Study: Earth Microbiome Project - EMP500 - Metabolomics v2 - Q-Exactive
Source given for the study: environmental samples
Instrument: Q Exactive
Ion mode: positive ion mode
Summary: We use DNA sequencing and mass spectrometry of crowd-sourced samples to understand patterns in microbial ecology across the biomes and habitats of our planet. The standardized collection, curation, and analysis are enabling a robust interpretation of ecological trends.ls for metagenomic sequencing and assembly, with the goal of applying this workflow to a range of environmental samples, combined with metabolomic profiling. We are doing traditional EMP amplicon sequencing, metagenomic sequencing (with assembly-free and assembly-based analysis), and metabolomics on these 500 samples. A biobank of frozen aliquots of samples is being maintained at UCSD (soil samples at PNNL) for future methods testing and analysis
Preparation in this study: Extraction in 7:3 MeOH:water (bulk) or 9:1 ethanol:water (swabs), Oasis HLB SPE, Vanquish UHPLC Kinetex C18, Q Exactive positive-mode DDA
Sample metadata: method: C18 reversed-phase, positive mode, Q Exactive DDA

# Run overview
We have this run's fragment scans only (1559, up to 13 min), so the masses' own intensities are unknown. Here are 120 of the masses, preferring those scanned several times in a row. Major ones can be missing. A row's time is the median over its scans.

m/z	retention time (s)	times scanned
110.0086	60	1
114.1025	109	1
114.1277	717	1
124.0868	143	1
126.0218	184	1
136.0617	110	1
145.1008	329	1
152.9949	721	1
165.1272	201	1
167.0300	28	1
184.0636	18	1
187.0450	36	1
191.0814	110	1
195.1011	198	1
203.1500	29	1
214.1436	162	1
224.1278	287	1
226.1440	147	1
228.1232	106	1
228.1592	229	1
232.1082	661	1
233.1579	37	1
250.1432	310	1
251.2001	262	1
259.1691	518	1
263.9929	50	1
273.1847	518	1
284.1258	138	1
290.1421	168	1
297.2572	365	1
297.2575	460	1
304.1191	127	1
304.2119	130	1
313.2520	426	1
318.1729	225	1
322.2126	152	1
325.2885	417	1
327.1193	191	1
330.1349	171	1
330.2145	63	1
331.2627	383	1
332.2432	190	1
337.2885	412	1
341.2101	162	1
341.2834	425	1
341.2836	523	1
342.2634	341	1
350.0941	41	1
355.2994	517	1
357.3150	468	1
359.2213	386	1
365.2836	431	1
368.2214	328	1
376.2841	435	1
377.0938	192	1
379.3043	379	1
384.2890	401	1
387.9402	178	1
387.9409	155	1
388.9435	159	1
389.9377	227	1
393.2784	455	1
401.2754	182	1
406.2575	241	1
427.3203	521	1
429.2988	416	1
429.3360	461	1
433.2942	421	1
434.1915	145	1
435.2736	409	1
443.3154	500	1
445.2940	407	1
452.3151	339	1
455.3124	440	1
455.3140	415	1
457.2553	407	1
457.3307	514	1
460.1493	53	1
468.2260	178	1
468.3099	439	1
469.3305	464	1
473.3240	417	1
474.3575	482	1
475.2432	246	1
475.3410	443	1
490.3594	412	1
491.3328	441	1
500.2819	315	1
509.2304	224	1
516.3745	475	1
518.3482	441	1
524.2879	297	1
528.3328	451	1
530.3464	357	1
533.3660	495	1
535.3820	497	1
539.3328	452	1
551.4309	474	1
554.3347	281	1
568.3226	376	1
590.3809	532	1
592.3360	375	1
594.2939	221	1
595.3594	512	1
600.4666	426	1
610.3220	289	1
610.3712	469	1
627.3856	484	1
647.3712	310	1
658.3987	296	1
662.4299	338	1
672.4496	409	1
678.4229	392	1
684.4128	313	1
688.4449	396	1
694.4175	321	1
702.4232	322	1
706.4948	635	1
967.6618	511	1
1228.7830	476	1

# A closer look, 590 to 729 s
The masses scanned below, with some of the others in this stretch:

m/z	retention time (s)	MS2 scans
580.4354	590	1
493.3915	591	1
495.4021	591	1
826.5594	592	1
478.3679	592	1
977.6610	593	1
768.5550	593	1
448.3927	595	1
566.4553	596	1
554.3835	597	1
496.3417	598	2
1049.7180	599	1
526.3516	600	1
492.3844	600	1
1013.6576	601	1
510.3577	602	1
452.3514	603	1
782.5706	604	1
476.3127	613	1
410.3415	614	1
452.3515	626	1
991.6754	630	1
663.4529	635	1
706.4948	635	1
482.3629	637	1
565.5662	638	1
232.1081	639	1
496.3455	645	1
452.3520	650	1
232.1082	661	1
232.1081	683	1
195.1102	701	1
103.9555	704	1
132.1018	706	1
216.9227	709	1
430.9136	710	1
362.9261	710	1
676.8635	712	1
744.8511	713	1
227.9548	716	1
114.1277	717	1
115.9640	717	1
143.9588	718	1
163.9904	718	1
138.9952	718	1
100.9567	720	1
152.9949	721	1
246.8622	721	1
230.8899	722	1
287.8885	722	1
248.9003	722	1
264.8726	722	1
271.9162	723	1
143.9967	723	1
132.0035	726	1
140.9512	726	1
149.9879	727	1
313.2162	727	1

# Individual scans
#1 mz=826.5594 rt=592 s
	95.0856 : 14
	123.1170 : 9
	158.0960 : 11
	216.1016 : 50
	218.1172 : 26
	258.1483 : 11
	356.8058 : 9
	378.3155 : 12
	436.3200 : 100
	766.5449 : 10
Low-mass fragments fit 158.0960 C11H12N+, 95.0856 C7H11+.

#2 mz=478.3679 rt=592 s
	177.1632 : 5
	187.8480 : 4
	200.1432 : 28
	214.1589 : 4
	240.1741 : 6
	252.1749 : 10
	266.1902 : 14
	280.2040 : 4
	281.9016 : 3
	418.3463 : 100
The ion is C32H48NO2+. Estimated probability 0.97. Class: Prenol lipids.
Assigned peaks: m/z 177.1632 C13H21+; m/z 200.1432 C14H18N+; m/z 240.1741 C17H22N+; m/z 252.1749 C18H22N+; m/z 266.1902 C19H24N+; m/z 418.3463 C30H44N+ (loss of C2H4O2)

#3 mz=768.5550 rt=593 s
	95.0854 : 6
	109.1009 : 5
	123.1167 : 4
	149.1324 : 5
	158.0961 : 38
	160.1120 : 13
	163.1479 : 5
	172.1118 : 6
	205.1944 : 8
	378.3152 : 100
Low-mass fragments fit 172.1118 C12H14N+, 160.1120 C11H14N+, 158.0961 C11H12N+, 149.1324 C11H17+, 95.0854 C7H11+.

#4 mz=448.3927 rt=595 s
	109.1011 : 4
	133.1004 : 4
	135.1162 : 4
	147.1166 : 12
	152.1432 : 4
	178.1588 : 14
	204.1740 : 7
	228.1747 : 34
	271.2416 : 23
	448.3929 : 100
Best ion formula, uncertain: C32H50N+. Another ion of the same compound would help confirm this. Estimated probability 0.67.
Assigned peaks: m/z 109.1011 C8H13+; m/z 147.1166 C11H15+; m/z 152.1432 C10H18N+; m/z 178.1588 C12H20N+; m/z 204.1740 C14H22N+; m/z 228.1747 C16H22N+; m/z 271.2416 C20H31+; m/z 448.3929 C32H50N+ (precursor)

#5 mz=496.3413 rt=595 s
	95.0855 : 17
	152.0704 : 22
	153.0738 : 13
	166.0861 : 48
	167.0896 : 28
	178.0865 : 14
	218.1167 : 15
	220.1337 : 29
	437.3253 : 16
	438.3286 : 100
The ion is C31H46NO4+. This scan alone may not settle the call. Some main peaks are unassigned, so the spectrum may be mixed.

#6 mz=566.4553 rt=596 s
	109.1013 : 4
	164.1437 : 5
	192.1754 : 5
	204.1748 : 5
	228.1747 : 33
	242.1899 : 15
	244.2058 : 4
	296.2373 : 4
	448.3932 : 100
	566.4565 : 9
Formula candidates: C37H60NO3+, score 0.80. Under C37H60NO3+: assigned ions: 448.3932 C32H50N+, 296.2373 C21H30N+, 242.1899 C17H24N+, 228.1747 C16H22N+, 204.1748 C14H22N+, 164.1437 C11H18N+.

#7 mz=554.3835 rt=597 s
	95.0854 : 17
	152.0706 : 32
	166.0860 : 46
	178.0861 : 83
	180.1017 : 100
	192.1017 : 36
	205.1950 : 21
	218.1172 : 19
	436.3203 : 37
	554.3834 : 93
The ion is C34H52NO5+. Estimated probability 0.99.
Assigned peaks: m/z 95.0854 C7H11+; m/z 152.0706 C8H10NO2+; m/z 166.0860 C9H12NO2+; m/z 178.0861 C10H12NO2+; m/z 180.1017 C10H14NO2+; m/z 192.1017 C11H14NO2+; m/z 205.1950 C15H25+; m/z 218.1172 C13H16NO2+; m/z 436.3203 C29H42NO2+; m/z 554.3834 C34H52NO5+ (precursor)

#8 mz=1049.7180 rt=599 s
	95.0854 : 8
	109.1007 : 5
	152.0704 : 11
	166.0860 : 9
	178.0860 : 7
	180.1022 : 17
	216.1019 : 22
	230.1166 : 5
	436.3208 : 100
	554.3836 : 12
Low-mass fragments fit 152.0704 C8H10NO2+, 95.0854 C7H11+.

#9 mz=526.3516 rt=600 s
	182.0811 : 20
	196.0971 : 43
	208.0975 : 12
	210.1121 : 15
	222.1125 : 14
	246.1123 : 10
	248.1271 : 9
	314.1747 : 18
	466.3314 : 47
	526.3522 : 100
Best ion formula, uncertain: C32H48NO5+. Estimated probability 0.84. Class: Prenol lipids.
Assigned peaks: m/z 182.0811 C9H12NO3+; m/z 196.0971 C10H14NO3+; m/z 208.0975 C11H14NO3+; m/z 210.1121 C11H16NO3+; m/z 222.1125 C12H16NO3+; m/z 246.1123 C14H16NO3+; m/z 248.1271 C14H18NO3+; m/z 314.1747 C19H24NO3+; m/z 466.3314 C30H44NO3+ (loss of C2H4O2); m/z 526.3522 C32H48NO5+ (precursor)

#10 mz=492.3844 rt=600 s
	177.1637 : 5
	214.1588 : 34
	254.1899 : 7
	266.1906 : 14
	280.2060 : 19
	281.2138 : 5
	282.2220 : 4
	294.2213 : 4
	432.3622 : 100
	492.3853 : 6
Losses from the precursor: C2H4O2 to 432.3622. Formula candidates: C33H50NO2+, score 0.54. Under C33H50NO2+: fragment formulas: 432.3622 C31H46N+, 280.2060 C20H26N+, 266.1906 C19H24N+, 254.1899 C18H24N+, 214.1588 C15H20N+, 177.1637 C13H21+.

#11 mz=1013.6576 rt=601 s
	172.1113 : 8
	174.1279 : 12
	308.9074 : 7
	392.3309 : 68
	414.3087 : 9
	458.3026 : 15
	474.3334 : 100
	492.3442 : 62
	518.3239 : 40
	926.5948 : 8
Low-mass fragments fit 174.1279 C12H16N+, 172.1113 C12H14N+.

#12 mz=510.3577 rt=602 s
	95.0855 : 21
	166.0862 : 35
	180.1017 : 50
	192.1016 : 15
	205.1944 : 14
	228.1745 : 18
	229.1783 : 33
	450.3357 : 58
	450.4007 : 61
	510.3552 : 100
Losses from the precursor: C2H4O2 to 450.3357. Low-mass fragments fit 95.0855 C7H11+.

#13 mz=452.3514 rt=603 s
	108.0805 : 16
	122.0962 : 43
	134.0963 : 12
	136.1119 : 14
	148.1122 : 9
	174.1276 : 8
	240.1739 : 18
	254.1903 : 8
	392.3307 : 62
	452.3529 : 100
Ion C30H46NO2+, likely [M+H]+ of C30H45NO2; structure open. Estimated probability 0.72.
Assigned peaks: m/z 108.0805 C7H10N+; m/z 122.0962 C8H12N+; m/z 134.0963 C9H12N+; m/z 136.1119 C9H14N+; m/z 148.1122 C10H14N+; m/z 174.1276 C12H16N+; m/z 240.1739 C17H22N+; m/z 254.1903 C18H24N+; m/z 392.3307 C28H42N+ (loss of C2H4O2); m/z 452.3529 C30H46NO2+ (precursor)

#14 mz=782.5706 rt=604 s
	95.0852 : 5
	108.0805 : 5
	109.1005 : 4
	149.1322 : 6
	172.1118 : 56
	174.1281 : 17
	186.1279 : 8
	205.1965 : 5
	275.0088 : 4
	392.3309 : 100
Low-mass fragments fit 174.1281 C12H16N+, 172.1118 C12H14N+, 149.1322 C11H17+.

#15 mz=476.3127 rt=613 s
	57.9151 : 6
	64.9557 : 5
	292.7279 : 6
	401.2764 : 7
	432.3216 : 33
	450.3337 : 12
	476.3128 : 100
The ion is C29H43NNaO3+. Another ion of the same compound would help confirm this.

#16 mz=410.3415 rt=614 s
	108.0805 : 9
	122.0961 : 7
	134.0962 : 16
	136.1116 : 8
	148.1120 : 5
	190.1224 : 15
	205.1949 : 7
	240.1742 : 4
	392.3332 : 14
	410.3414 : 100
The ion is C28H44NO+. Estimated probability 0.98.
Assigned peaks: m/z 108.0805 C7H10N+; m/z 122.0961 C8H12N+; m/z 134.0962 C9H12N+; m/z 136.1116 C9H14N+; m/z 148.1120 C10H14N+; m/z 190.1224 C12H16NO+; m/z 205.1949 C15H25+; m/z 240.1742 C17H22N+; m/z 410.3414 C28H44NO+ (precursor)
Candidates for C28H43NO [M+H]+, with the chance of each: CC(CCc1ccccn1)C1CCC2C3CCC4CC(O)CCC4(C)C3CCC12C (17%); CC1CCC23C(C)CCC4(CC12)CN1CC12CCC(CCCO)C2CC#CCC43C (in silico) (3%); not listed (80%)

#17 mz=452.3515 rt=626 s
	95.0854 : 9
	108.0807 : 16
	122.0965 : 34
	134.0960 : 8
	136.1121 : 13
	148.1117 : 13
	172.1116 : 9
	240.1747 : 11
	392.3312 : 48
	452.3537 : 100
The ion is C30H46NO2+. Estimated probability 0.94.
Assigned peaks: m/z 95.0854 C7H11+; m/z 108.0807 C7H10N+; m/z 122.0965 C8H12N+; m/z 134.0960 C9H12N+; m/z 136.1121 C9H14N+; m/z 148.1117 C10H14N+; m/z 172.1116 C12H14N+; m/z 240.1747 C17H22N+; m/z 392.3312 C28H42N+ (loss of C2H4O2); m/z 452.3537 C30H46NO2+ (precursor)

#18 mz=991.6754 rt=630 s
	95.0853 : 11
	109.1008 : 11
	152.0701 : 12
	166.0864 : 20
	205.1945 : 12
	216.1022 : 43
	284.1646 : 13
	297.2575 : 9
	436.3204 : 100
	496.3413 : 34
Low-mass fragments fit 166.0864 C9H12NO2+, 152.0701 C8H10NO2+, 109.1008 C8H13+, 95.0853 C7H11+.

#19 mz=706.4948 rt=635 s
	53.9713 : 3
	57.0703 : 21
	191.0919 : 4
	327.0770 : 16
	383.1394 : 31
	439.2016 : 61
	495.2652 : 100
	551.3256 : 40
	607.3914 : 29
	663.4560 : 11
Low-mass fragments fit 57.0703 C4H9+. Formula candidates: C44H69NO4P+, score 0.12.

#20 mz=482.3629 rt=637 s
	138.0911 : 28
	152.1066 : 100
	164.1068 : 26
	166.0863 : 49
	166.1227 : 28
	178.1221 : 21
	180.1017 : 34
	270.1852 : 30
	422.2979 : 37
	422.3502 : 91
Low-mass fragments fit 166.1227 C10H16NO+, 166.0863 C9H12NO2+, 164.1068 C10H14NO+, 152.1066 C9H14NO+, 138.0911 C8H12NO+.

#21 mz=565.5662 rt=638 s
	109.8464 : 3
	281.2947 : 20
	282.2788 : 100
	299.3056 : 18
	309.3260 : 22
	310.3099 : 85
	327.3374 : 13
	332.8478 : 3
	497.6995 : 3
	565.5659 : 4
Likely N-[2-(hexadecanoylamino)ethyl]octadecanamide, CCCCCCCCCCCCCCCCCC(=O)NCCNC(=O)CCCCCCCCCCCCCCC or a close isomer (C36H72N2O2, [M+H]+). Estimated probability 0.73. Class: Fatty Acyls.
Assigned peaks: m/z 281.2947 C18H37N2+; m/z 282.2788 C18H36NO+; m/z 299.3056 C18H39N2O+; m/z 309.3260 C20H41N2+; m/z 310.3099 C20H40NO+; m/z 327.3374 C20H43N2O+; m/z 565.5659 C36H73N2O2+ (precursor)

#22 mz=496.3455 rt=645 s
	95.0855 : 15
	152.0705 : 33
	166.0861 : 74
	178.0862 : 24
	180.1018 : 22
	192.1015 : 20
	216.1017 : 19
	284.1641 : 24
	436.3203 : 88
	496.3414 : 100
Low-mass fragments fit 152.0705 C8H10NO2+, 95.0855 C7H11+.

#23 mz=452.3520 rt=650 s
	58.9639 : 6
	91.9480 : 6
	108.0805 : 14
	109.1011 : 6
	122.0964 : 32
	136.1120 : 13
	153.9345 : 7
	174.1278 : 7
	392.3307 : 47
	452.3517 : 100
The ion is C30H46NO2+. Estimated probability 0.94.
Assigned peaks: m/z 108.0805 C7H10N+; m/z 109.1011 C8H13+; m/z 122.0964 C8H12N+; m/z 136.1120 C9H14N+; m/z 174.1278 C12H16N+; m/z 392.3307 C28H42N+ (loss of C2H4O2); m/z 452.3517 C30H46NO2+ (precursor)

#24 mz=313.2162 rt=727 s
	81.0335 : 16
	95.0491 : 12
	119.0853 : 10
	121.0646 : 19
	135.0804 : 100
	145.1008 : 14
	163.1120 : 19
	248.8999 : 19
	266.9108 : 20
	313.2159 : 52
The ion is C21H29O2+. Estimated probability 0.93.
Assigned peaks: m/z 81.0335 C5H5O+; m/z 95.0491 C6H7O+; m/z 119.0853 C9H11+; m/z 121.0646 C8H9O+; m/z 135.0804 C9H11O+; m/z 145.1008 C11H13+; m/z 163.1120 C11H15O+; m/z 313.2159 C21H29O2+ (precursor)
Candidates, with the chance of each: Furospongin 1, CC(=CCCc1ccoc1)CC(O)CC(C)CCCc1ccoc1 as [M+H-H2O]+ (11%); CC(=CCC=C(C)CCCc1ccoc1)CCCc1ccoc1 as [M+H]+ (in silico) (7%); not listed (82%)

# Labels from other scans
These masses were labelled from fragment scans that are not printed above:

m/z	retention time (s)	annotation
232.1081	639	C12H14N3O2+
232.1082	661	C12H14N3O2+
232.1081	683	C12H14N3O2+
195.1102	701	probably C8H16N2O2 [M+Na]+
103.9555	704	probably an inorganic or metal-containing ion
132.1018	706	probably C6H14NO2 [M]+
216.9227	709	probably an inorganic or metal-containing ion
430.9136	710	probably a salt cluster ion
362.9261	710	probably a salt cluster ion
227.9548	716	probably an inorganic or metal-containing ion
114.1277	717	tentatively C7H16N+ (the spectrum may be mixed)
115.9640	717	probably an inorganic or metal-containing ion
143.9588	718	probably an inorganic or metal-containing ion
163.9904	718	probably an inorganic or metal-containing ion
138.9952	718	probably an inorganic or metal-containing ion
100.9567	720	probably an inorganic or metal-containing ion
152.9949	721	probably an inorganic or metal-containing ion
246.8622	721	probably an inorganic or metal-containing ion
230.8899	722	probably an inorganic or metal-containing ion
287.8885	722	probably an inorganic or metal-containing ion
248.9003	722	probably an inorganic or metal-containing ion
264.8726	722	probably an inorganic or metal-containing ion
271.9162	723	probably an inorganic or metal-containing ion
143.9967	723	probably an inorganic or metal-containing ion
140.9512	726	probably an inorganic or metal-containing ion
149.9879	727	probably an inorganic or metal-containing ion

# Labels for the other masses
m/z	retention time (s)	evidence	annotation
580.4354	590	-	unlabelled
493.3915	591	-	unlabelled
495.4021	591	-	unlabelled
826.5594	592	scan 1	unlabelled
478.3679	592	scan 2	C32H48NO2+
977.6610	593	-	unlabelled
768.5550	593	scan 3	unlabelled
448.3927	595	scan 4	tentatively C32H50N+
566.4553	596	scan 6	unlabelled
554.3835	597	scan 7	C34H52NO5+
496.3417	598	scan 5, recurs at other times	probably C31H46NO4+ (the spectrum may be mixed) (perhaps background, or a peak's tail)
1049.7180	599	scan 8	unlabelled
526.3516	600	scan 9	tentatively C32H48NO5+
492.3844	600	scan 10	unlabelled
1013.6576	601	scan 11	unlabelled
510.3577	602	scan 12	unlabelled
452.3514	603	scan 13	probably C30H45NO2 [M+H]+
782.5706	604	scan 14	unlabelled
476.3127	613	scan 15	probably C29H43NNaO3+
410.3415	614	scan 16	C28H44NO+
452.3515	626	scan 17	C30H46NO2+
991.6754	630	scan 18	unlabelled
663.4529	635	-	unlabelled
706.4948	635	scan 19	unlabelled
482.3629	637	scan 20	unlabelled
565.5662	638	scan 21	likely N-[2-(hexadecanoylamino)ethyl]octadecanamide or an isomer, C36H72N2O2 [M+H]+, usually a lab contaminant
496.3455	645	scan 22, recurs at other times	unlabelled (perhaps background, or a peak's tail)
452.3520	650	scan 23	C30H46NO2+
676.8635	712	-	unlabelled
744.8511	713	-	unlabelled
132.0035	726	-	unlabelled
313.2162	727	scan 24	C21H29O2+